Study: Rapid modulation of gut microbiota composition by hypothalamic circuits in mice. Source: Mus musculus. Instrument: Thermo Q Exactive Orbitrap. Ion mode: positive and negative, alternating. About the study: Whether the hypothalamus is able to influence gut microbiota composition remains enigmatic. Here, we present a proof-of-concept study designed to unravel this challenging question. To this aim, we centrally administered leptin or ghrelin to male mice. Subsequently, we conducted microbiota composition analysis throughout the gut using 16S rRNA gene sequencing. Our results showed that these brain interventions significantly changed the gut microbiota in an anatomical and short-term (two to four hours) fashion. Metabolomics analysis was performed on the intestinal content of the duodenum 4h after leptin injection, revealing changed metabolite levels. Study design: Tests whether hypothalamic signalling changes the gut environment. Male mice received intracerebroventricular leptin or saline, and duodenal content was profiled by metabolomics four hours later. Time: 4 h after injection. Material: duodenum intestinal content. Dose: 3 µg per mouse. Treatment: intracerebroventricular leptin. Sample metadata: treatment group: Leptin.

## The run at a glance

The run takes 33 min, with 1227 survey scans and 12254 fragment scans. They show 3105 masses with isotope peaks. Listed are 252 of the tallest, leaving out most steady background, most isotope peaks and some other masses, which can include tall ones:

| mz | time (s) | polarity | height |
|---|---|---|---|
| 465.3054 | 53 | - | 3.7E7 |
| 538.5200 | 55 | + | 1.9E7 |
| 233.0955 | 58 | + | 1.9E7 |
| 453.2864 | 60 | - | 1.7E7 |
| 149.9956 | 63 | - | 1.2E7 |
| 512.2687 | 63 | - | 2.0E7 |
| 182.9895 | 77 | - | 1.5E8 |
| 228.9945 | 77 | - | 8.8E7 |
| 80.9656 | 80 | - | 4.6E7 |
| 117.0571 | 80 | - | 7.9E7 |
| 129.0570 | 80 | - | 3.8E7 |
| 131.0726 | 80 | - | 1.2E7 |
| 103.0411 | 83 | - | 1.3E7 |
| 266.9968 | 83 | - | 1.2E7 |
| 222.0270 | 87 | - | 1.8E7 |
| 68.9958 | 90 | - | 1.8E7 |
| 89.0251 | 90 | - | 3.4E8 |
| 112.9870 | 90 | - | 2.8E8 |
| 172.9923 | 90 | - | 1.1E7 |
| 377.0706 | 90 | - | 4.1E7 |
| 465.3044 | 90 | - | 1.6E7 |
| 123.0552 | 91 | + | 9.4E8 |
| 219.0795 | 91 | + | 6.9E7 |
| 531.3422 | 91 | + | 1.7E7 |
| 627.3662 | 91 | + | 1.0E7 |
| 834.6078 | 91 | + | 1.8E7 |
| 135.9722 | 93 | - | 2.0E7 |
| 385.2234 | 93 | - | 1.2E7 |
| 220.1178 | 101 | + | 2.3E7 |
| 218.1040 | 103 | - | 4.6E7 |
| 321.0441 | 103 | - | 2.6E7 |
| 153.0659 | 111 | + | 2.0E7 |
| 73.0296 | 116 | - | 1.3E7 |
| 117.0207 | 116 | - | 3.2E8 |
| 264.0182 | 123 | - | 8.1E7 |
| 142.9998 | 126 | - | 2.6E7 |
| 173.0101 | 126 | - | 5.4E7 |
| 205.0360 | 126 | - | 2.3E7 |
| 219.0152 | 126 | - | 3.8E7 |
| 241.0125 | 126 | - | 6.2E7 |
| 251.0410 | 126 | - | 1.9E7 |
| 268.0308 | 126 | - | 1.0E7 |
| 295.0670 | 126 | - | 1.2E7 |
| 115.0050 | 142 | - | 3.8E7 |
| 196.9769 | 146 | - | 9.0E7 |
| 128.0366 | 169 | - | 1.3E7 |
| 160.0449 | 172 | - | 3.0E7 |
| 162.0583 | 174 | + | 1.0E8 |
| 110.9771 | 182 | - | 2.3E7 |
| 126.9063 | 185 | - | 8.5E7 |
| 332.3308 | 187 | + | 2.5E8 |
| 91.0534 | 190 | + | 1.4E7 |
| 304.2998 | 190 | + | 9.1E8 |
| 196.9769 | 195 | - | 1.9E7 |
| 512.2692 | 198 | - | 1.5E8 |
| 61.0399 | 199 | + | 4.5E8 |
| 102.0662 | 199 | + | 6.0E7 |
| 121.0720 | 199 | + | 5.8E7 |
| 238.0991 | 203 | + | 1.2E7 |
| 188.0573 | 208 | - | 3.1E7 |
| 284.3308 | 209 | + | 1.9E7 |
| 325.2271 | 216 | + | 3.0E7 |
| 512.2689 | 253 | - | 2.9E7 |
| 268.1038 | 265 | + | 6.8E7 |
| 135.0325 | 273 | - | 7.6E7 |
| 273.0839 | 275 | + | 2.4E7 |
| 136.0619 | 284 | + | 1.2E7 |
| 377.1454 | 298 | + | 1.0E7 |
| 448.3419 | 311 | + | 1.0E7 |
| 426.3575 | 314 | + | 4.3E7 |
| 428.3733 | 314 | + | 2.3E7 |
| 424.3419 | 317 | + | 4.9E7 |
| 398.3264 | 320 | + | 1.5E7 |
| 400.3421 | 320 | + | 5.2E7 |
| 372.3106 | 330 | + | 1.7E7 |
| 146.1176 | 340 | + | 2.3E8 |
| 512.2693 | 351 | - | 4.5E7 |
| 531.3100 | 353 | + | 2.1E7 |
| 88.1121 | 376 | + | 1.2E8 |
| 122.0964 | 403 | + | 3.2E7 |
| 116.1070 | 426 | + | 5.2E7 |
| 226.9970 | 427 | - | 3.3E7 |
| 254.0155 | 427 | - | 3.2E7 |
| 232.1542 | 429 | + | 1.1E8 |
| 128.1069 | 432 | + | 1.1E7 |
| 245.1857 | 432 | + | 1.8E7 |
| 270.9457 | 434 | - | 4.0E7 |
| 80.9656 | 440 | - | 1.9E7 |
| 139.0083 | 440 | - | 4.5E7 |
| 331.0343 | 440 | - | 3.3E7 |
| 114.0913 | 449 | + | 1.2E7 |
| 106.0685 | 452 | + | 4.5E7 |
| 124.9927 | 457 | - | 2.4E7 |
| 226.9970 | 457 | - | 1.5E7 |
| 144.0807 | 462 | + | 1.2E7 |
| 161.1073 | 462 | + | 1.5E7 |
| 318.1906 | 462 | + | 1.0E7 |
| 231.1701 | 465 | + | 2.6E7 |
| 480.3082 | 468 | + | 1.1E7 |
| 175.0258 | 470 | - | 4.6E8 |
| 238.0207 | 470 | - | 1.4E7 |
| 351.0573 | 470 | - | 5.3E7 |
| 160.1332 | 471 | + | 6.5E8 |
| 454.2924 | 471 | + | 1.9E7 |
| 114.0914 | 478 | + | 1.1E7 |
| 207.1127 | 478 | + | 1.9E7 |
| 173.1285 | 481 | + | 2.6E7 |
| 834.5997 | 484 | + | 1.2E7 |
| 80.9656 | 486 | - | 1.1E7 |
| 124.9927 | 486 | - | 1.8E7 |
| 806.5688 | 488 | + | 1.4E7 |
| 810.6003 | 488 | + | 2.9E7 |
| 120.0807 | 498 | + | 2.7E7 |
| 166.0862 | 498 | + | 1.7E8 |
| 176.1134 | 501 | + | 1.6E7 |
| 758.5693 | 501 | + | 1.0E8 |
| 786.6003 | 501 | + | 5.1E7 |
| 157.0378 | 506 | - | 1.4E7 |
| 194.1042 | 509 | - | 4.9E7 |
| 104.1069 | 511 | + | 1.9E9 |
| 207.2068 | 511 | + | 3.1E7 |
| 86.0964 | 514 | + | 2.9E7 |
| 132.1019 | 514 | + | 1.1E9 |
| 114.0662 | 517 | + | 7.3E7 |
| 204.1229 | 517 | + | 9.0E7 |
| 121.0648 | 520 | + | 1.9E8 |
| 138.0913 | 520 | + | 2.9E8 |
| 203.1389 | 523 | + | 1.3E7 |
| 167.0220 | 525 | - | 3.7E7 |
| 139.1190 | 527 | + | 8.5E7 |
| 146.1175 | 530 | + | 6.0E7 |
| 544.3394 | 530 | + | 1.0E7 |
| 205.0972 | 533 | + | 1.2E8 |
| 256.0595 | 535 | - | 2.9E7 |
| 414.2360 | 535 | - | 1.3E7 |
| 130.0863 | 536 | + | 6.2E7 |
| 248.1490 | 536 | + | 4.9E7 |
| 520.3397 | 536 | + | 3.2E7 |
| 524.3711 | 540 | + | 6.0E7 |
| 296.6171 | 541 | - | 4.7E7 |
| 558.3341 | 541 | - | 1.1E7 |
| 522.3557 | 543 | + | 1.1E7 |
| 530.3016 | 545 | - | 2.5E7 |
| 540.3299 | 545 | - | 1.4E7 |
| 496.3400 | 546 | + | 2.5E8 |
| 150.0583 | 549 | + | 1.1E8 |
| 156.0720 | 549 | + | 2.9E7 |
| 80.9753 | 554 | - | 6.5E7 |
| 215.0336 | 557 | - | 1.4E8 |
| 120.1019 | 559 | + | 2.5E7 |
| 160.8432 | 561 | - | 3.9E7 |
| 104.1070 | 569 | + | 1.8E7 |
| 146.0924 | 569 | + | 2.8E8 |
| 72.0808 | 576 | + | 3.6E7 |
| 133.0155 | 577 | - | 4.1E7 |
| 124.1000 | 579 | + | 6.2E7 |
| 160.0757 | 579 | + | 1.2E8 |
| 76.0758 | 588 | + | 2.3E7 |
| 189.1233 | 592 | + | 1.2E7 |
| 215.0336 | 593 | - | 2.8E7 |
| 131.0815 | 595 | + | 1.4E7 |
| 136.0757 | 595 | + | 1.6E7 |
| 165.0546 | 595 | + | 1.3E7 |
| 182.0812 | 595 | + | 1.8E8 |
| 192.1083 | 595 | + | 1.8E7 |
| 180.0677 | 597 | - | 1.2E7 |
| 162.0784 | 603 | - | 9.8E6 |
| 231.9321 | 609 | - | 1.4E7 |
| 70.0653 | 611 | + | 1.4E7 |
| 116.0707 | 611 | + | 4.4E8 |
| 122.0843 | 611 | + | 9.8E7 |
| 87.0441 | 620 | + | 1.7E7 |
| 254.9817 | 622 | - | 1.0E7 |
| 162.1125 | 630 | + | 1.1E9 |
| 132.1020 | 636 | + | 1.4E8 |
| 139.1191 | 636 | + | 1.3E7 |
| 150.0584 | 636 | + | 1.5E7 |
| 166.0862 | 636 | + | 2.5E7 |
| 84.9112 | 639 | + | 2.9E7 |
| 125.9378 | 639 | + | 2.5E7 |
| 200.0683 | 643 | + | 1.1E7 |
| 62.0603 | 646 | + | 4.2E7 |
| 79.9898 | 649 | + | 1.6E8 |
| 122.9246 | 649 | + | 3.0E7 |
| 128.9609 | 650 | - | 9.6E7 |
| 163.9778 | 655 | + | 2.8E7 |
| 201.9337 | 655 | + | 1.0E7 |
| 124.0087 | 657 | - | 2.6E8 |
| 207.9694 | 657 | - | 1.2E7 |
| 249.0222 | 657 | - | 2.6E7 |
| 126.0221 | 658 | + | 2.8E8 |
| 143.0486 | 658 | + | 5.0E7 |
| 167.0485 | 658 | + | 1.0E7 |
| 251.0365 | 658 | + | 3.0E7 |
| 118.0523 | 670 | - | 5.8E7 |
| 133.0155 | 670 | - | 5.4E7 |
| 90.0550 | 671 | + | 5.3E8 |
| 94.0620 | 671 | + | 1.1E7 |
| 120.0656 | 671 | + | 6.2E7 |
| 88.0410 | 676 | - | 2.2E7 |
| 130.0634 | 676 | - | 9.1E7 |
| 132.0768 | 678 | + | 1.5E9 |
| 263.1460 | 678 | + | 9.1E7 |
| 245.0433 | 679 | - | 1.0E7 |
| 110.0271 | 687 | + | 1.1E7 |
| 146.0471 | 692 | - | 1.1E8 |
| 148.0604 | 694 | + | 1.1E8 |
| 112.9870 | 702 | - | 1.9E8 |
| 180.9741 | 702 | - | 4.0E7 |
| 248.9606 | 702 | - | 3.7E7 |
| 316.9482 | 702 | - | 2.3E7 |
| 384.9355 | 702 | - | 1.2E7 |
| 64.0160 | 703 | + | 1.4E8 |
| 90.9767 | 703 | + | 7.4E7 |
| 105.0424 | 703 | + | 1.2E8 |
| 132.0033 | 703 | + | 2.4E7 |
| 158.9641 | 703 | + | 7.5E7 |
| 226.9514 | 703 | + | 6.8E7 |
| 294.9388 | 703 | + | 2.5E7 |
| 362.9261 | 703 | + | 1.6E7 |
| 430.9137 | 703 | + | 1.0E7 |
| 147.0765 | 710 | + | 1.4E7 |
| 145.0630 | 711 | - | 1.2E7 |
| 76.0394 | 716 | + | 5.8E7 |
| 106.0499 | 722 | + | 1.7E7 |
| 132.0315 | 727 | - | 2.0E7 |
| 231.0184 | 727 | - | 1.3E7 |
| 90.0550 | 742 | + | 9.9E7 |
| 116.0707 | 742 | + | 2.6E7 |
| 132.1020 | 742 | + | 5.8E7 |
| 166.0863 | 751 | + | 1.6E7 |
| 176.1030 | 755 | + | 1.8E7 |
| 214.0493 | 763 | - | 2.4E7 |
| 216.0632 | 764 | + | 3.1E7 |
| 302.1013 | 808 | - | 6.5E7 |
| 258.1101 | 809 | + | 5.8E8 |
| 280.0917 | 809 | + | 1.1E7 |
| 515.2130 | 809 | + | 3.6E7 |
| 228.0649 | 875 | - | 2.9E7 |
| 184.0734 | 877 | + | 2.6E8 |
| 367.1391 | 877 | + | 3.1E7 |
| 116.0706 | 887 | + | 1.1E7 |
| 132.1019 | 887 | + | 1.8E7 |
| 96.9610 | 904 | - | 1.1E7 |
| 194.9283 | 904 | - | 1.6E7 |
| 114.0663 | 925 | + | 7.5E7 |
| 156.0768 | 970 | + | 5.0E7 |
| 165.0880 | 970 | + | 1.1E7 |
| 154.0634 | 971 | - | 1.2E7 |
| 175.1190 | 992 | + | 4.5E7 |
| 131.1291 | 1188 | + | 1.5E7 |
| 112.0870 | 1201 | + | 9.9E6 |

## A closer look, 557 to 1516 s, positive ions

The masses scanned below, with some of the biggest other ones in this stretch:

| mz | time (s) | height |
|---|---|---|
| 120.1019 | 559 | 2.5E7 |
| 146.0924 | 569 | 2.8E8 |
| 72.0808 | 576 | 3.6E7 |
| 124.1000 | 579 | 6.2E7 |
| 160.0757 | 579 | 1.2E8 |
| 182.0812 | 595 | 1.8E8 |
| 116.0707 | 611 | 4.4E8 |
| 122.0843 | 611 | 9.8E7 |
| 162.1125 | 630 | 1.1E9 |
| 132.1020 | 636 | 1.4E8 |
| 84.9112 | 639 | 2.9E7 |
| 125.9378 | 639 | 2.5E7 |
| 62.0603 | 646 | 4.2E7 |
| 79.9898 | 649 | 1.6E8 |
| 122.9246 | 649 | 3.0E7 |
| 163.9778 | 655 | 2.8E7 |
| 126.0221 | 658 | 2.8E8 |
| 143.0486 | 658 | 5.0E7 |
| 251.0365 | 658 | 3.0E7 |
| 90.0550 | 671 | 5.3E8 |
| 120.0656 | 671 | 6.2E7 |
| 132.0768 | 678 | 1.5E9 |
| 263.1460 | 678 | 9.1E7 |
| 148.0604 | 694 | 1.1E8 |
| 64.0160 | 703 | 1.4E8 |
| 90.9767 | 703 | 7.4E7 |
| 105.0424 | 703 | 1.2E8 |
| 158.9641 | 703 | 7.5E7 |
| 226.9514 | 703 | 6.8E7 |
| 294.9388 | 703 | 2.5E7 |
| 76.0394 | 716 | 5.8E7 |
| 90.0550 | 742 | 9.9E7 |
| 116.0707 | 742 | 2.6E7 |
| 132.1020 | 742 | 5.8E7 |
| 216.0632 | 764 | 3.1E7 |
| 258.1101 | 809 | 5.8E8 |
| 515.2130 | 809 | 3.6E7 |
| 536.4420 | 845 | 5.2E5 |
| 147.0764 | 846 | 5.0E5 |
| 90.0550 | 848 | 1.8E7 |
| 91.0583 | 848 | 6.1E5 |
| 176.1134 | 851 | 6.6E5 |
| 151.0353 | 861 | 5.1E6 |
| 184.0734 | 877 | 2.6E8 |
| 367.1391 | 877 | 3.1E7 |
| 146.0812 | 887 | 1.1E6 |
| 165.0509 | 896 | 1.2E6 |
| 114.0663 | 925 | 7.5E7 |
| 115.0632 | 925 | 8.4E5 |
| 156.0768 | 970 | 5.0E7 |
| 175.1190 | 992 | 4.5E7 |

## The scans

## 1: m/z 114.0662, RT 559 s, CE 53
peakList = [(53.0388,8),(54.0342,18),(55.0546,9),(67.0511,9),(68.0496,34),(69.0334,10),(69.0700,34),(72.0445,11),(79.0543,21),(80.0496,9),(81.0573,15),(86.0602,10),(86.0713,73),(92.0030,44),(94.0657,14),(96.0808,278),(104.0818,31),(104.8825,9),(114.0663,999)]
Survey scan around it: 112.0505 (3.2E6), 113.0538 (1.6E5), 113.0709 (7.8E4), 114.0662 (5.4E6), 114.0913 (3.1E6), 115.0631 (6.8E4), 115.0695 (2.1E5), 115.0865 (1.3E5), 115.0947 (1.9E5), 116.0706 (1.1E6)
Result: The ion is C4H8N3O+.

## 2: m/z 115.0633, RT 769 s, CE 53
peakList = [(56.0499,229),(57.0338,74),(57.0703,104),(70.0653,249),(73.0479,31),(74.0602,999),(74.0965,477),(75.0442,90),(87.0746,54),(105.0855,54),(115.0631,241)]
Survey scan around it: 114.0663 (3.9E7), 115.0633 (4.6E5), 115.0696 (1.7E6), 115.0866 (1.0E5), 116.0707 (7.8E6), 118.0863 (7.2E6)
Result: Low-mass fragments fit 75.0442 C3H7O2+, 74.0602 C3H8NO+, 70.0653 C4H8N+, 57.0703 C4H9+, 57.0338 C3H5O+, 56.0499 C3H6N+. Often a marker: 70.0653 (proline immonium); isomers are possible. Formula: undetermined. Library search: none. The spectrum may be mixed.

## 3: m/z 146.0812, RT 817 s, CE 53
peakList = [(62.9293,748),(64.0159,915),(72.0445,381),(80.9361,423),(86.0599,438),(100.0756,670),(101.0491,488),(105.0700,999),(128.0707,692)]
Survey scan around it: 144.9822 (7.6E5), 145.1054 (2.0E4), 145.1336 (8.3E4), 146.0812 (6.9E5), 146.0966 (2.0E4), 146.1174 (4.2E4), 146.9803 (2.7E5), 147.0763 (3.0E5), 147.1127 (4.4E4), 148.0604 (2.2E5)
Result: The ion is C6H12NO3+. Confidence 0.92.
Annotated peaks: m/z 72.0445 C3H6NO+; m/z 86.0599 C4H8NO+; m/z 100.0756 C5H10NO+; m/z 128.0707 C6H10NO2+

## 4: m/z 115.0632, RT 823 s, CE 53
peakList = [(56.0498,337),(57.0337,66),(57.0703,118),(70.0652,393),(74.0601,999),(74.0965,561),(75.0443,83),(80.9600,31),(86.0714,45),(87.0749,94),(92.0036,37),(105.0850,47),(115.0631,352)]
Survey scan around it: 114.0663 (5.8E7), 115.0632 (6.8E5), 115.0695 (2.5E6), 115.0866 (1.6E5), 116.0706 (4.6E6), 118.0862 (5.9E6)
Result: Low-mass fragments fit 75.0443 C3H7O2+, 74.0601 C3H8NO+, 70.0652 C4H8N+, 57.0703 C4H9+, 57.0337 C3H5O+, 56.0498 C3H6N+. Often a marker: 70.0652 (proline immonium); isomers are possible. Formula: undetermined. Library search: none. The spectrum may be mixed.

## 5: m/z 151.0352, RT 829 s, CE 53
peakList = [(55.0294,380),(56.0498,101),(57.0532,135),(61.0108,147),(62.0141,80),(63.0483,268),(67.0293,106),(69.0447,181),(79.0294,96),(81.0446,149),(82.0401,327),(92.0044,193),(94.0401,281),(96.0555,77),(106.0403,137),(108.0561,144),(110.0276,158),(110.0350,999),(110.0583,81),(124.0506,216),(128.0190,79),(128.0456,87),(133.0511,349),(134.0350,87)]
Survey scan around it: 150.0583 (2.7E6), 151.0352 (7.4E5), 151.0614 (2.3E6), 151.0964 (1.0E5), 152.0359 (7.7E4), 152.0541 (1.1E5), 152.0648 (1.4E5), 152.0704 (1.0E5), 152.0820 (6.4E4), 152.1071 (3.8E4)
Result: Low-mass fragments fit 96.0555 C4H6N3+, 82.0401 C3H4N3+, 81.0446 C4H5N2+. Formula: undetermined. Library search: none. The spectrum may be mixed.

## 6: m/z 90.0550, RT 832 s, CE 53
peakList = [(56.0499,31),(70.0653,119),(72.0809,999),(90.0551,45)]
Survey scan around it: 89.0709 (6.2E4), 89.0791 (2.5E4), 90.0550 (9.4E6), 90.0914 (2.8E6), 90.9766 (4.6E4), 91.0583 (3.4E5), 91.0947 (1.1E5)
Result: The ion is C3H8NO2+. Much of the strong signal is not assigned to this ion.

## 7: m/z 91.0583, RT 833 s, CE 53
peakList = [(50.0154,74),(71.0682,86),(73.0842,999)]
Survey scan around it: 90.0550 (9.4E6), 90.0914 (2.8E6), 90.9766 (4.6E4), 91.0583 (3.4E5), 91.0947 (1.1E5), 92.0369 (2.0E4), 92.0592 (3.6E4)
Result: The ion is C3H8NO2+. What was isolated is the M+1 isotope of that ion.

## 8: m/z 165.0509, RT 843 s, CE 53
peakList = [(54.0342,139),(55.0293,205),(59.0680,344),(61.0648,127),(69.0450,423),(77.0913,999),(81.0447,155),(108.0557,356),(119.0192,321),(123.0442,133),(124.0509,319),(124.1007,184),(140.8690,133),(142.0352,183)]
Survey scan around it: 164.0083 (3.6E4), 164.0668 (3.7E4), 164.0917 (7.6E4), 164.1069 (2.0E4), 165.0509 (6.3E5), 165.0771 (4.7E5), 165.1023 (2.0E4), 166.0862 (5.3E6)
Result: Low-mass fragments fit 61.0648 C3H9O+, 55.0293 C2H3N2+. Formula: undetermined. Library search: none.

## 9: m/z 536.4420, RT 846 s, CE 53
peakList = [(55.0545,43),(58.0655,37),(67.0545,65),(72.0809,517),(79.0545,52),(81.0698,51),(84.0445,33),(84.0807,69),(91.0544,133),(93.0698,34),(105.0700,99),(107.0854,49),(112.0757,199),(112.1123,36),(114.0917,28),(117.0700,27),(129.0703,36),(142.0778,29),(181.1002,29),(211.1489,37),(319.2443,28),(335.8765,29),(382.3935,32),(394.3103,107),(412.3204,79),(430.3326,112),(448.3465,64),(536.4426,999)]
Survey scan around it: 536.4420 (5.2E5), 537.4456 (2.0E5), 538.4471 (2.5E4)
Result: Best ion formula, uncertain: C31H58N3O4+. Confidence 0.89.
Annotated peaks: m/z 55.0545 C4H7+; m/z 58.0655 C3H8N+; m/z 67.0545 C5H7+; m/z 72.0809 C4H10N+; m/z 79.0545 C6H7+; m/z 81.0698 C6H9+; m/z 84.0445 C4H6NO+; m/z 84.0807 C5H10N+; m/z 91.0544 C7H7+; m/z 93.0698 C7H9+; m/z 105.0700 C8H9+; m/z 107.0854 C8H11+; m/z 112.0757 C6H10NO+; m/z 112.1123 C7H14N+; m/z 114.0917 C6H12NO+; m/z 117.0700 C9H9+; m/z 129.0703 C10H9+; m/z 211.1489 C16H19+; m/z 536.4426 C31H58N3O4+ (precursor)

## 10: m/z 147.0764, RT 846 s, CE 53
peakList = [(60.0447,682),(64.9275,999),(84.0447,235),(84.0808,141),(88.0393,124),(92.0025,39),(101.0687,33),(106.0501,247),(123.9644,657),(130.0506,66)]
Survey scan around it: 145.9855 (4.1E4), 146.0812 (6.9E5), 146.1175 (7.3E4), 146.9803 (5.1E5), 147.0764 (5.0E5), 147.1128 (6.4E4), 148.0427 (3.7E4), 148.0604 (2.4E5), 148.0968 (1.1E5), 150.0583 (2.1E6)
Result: The ion is C5H11N2O3+. Much of the strong signal is not assigned to this ion. The spectrum may be mixed.

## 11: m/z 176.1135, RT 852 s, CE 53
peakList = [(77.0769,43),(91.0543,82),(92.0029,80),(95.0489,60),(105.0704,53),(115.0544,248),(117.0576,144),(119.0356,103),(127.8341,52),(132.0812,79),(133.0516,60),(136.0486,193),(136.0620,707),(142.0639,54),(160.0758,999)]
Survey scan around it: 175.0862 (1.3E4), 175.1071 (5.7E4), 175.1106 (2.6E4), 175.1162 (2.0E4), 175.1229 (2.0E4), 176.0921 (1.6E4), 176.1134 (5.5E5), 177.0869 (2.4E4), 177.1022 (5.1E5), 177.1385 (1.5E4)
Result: Formula: undetermined. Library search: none.

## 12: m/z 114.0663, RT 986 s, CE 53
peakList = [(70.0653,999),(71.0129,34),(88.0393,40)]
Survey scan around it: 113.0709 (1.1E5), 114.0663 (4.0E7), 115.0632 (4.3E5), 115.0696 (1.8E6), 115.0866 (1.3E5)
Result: Ion C4H8N3O+, likely [M+H]+ of C4H7N3O; structure open.

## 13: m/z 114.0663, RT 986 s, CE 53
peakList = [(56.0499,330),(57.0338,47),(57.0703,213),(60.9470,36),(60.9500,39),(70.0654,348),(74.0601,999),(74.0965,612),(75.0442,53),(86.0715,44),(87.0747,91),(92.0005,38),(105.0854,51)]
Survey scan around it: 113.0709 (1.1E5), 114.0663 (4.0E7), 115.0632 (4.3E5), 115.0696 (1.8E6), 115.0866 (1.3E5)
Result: The ion is C4H8N3O+. A better scan would help confirm this. Confidence 0.97.
Annotated peaks: m/z 56.0499 C3H6N+; m/z 57.0338 C3H5O+; m/z 74.0601 C3H8NO+; m/z 86.0715 C3H8N3+

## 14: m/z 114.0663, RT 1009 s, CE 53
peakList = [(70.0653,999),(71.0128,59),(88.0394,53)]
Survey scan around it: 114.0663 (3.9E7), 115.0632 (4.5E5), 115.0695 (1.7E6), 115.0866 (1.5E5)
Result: The ion is C4H8N3O+. May be an in-source fragment.

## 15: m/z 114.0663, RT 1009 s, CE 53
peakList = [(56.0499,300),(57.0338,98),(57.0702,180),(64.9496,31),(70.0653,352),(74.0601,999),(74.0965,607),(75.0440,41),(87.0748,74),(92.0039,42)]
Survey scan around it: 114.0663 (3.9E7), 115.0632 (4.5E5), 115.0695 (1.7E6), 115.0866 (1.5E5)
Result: Ion C4H8N3O+, likely [M+H]+ of C4H7N3O; structure open. A better scan would help confirm this. Confidence 0.80.
Annotated peaks: m/z 56.0499 C3H6N+; m/z 57.0338 C3H5O+; m/z 74.0601 C3H8NO+

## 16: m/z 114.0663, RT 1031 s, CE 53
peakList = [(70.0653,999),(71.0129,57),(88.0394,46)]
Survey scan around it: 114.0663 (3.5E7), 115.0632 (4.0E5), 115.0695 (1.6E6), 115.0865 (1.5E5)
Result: The ion is C4H8N3O+. May be an in-source fragment.

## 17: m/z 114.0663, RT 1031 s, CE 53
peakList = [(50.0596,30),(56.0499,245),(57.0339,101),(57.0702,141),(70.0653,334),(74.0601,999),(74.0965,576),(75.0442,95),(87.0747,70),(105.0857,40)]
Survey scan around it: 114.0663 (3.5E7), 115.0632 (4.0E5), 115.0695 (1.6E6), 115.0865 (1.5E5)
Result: The ion is C4H8N3O+. A better scan would help confirm this. Confidence 0.97.
Annotated peaks: m/z 56.0499 C3H6N+; m/z 57.0339 C3H5O+; m/z 74.0601 C3H8NO+

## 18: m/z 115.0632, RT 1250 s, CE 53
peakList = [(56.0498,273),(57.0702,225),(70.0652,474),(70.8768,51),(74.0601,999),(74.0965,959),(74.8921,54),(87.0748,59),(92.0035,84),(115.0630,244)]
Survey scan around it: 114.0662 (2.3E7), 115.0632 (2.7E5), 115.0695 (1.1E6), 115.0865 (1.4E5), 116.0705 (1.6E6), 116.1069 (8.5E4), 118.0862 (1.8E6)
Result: Low-mass fragments fit 74.0601 C3H8NO+, 70.0652 C4H8N+, 57.0702 C4H9+, 56.0498 C3H6N+. Often a marker: 70.0652 (proline immonium); isomers are possible. Formula: undetermined. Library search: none. The spectrum may be mixed.

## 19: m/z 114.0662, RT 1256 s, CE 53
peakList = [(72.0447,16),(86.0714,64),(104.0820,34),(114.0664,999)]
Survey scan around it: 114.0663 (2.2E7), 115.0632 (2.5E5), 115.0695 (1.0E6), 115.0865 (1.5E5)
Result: [M+H]+ of C4H7N3O, probably Creatinine, CN1CC(=O)NC1=N. Confidence 0.71.
Annotated peaks: m/z 72.0447 C3H6NO+; m/z 86.0714 C3H8N3+; m/z 114.0664 C4H8N3O+ (precursor)
Ranked candidates: Creatinine, CN1CC(=O)NC1=N as [M+H]+: 71%; Creatine, CN(CC(=O)O)C(=N)N as [M+H-H2O]+: 5%; not listed: 24%

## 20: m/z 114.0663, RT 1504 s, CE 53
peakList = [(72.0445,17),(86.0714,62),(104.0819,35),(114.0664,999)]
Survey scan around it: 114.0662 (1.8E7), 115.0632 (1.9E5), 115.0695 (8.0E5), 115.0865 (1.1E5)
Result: [M+H]+ of C4H7N3O, probably Creatinine, CN1CC(=O)NC1=N. Confidence 0.71.
Annotated peaks: m/z 72.0445 C3H6NO+; m/z 86.0714 C3H8N3+; m/z 114.0664 C4H8N3O+ (precursor)
Ranked candidates: Creatinine, CN1CC(=O)NC1=N as [M+H]+: 71%; Creatine, CN(CC(=O)O)C(=N)N as [M+H-H2O]+: 5%; not listed: 24%

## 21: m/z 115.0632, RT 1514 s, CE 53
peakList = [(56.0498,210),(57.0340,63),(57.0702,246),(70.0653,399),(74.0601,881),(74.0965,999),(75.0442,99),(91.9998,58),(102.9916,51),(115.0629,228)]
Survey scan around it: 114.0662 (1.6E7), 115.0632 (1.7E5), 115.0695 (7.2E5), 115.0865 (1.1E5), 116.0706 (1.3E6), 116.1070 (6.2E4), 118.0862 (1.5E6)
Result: Low-mass fragments fit 75.0442 C3H7O2+, 74.0601 C3H8NO+, 70.0653 C4H8N+, 57.0702 C4H9+, 57.0340 C3H5O+, 56.0498 C3H6N+. Often a marker: 70.0653 (proline immonium); isomers are possible. Formula: undetermined. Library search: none. The spectrum may be mixed.

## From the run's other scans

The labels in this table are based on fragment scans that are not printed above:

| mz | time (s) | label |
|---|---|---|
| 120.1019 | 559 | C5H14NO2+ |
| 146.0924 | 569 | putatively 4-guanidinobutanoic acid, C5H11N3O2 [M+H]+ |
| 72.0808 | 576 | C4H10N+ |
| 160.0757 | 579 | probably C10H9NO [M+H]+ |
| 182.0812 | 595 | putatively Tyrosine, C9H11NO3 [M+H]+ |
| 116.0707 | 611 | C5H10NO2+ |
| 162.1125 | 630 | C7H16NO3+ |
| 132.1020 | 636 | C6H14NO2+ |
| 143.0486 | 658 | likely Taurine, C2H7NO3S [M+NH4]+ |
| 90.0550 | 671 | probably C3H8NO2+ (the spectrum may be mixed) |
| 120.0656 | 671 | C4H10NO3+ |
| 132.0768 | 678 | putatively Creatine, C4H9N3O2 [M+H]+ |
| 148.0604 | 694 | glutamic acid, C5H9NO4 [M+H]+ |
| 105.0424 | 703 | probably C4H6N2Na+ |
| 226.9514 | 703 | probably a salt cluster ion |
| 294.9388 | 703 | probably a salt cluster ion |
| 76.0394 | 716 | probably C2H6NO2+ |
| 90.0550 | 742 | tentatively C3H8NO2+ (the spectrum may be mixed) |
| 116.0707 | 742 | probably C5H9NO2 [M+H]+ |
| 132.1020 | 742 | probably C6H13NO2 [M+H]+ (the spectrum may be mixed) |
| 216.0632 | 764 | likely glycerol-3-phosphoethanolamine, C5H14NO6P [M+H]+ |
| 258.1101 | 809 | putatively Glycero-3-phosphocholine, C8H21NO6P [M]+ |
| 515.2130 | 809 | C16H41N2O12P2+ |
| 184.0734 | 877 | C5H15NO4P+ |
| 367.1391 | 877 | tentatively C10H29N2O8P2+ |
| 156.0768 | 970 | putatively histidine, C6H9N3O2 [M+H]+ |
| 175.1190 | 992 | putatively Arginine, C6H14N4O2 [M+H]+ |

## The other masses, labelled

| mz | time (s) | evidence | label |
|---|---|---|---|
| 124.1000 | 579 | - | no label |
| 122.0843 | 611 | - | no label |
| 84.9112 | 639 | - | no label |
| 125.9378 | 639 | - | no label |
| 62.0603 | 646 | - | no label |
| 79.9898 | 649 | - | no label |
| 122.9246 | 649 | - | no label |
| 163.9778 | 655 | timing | probably [M+K]+ of the molecule that gives 143.0486 (likely Taurine) |
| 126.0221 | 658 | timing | probably [M+H]+ of the molecule that gives 143.0486 (likely Taurine) |
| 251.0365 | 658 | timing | probably [2M+H]+ of the molecule that gives 143.0486 (likely Taurine) |
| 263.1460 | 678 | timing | probably [2M+H]+ of the molecule that gives 132.0768 (putatively Creatine) |
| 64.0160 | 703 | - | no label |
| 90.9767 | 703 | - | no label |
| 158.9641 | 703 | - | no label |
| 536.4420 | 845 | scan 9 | tentatively C31H58N3O4+ |
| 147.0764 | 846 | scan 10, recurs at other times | probably C5H11N2O3+ (the spectrum may be mixed) (perhaps background, or a peak's tail) |
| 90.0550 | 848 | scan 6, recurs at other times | probably C3H8NO2+ (the spectrum may be mixed) (perhaps background, or a peak's tail) |
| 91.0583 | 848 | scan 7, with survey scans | probably an isotope peak of 90.0550 |
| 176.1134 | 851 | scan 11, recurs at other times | no label (perhaps background, or a peak's tail) |
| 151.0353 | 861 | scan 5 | no label |
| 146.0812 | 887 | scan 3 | C6H12NO3+ |
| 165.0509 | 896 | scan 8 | no label |
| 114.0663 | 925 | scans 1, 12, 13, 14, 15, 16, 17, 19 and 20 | likely Creatinine, C4H7N3O [M+H]+ |
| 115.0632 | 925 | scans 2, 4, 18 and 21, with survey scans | probably an isotope peak of 114.0663 |

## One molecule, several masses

- At 658 s, 4 masses probably come from one molecule, likely Taurine (C2H7NO3S): 143.0486 [M+NH4]+, 126.0221 [M+H]+, 163.9778 [M+K]+ and 251.0365 [2M+H]+.
- At 678 s, 2 masses probably come from one molecule, putatively Creatine (C4H9N3O2): 132.0768 [M+H]+ and 263.1460 [2M+H]+.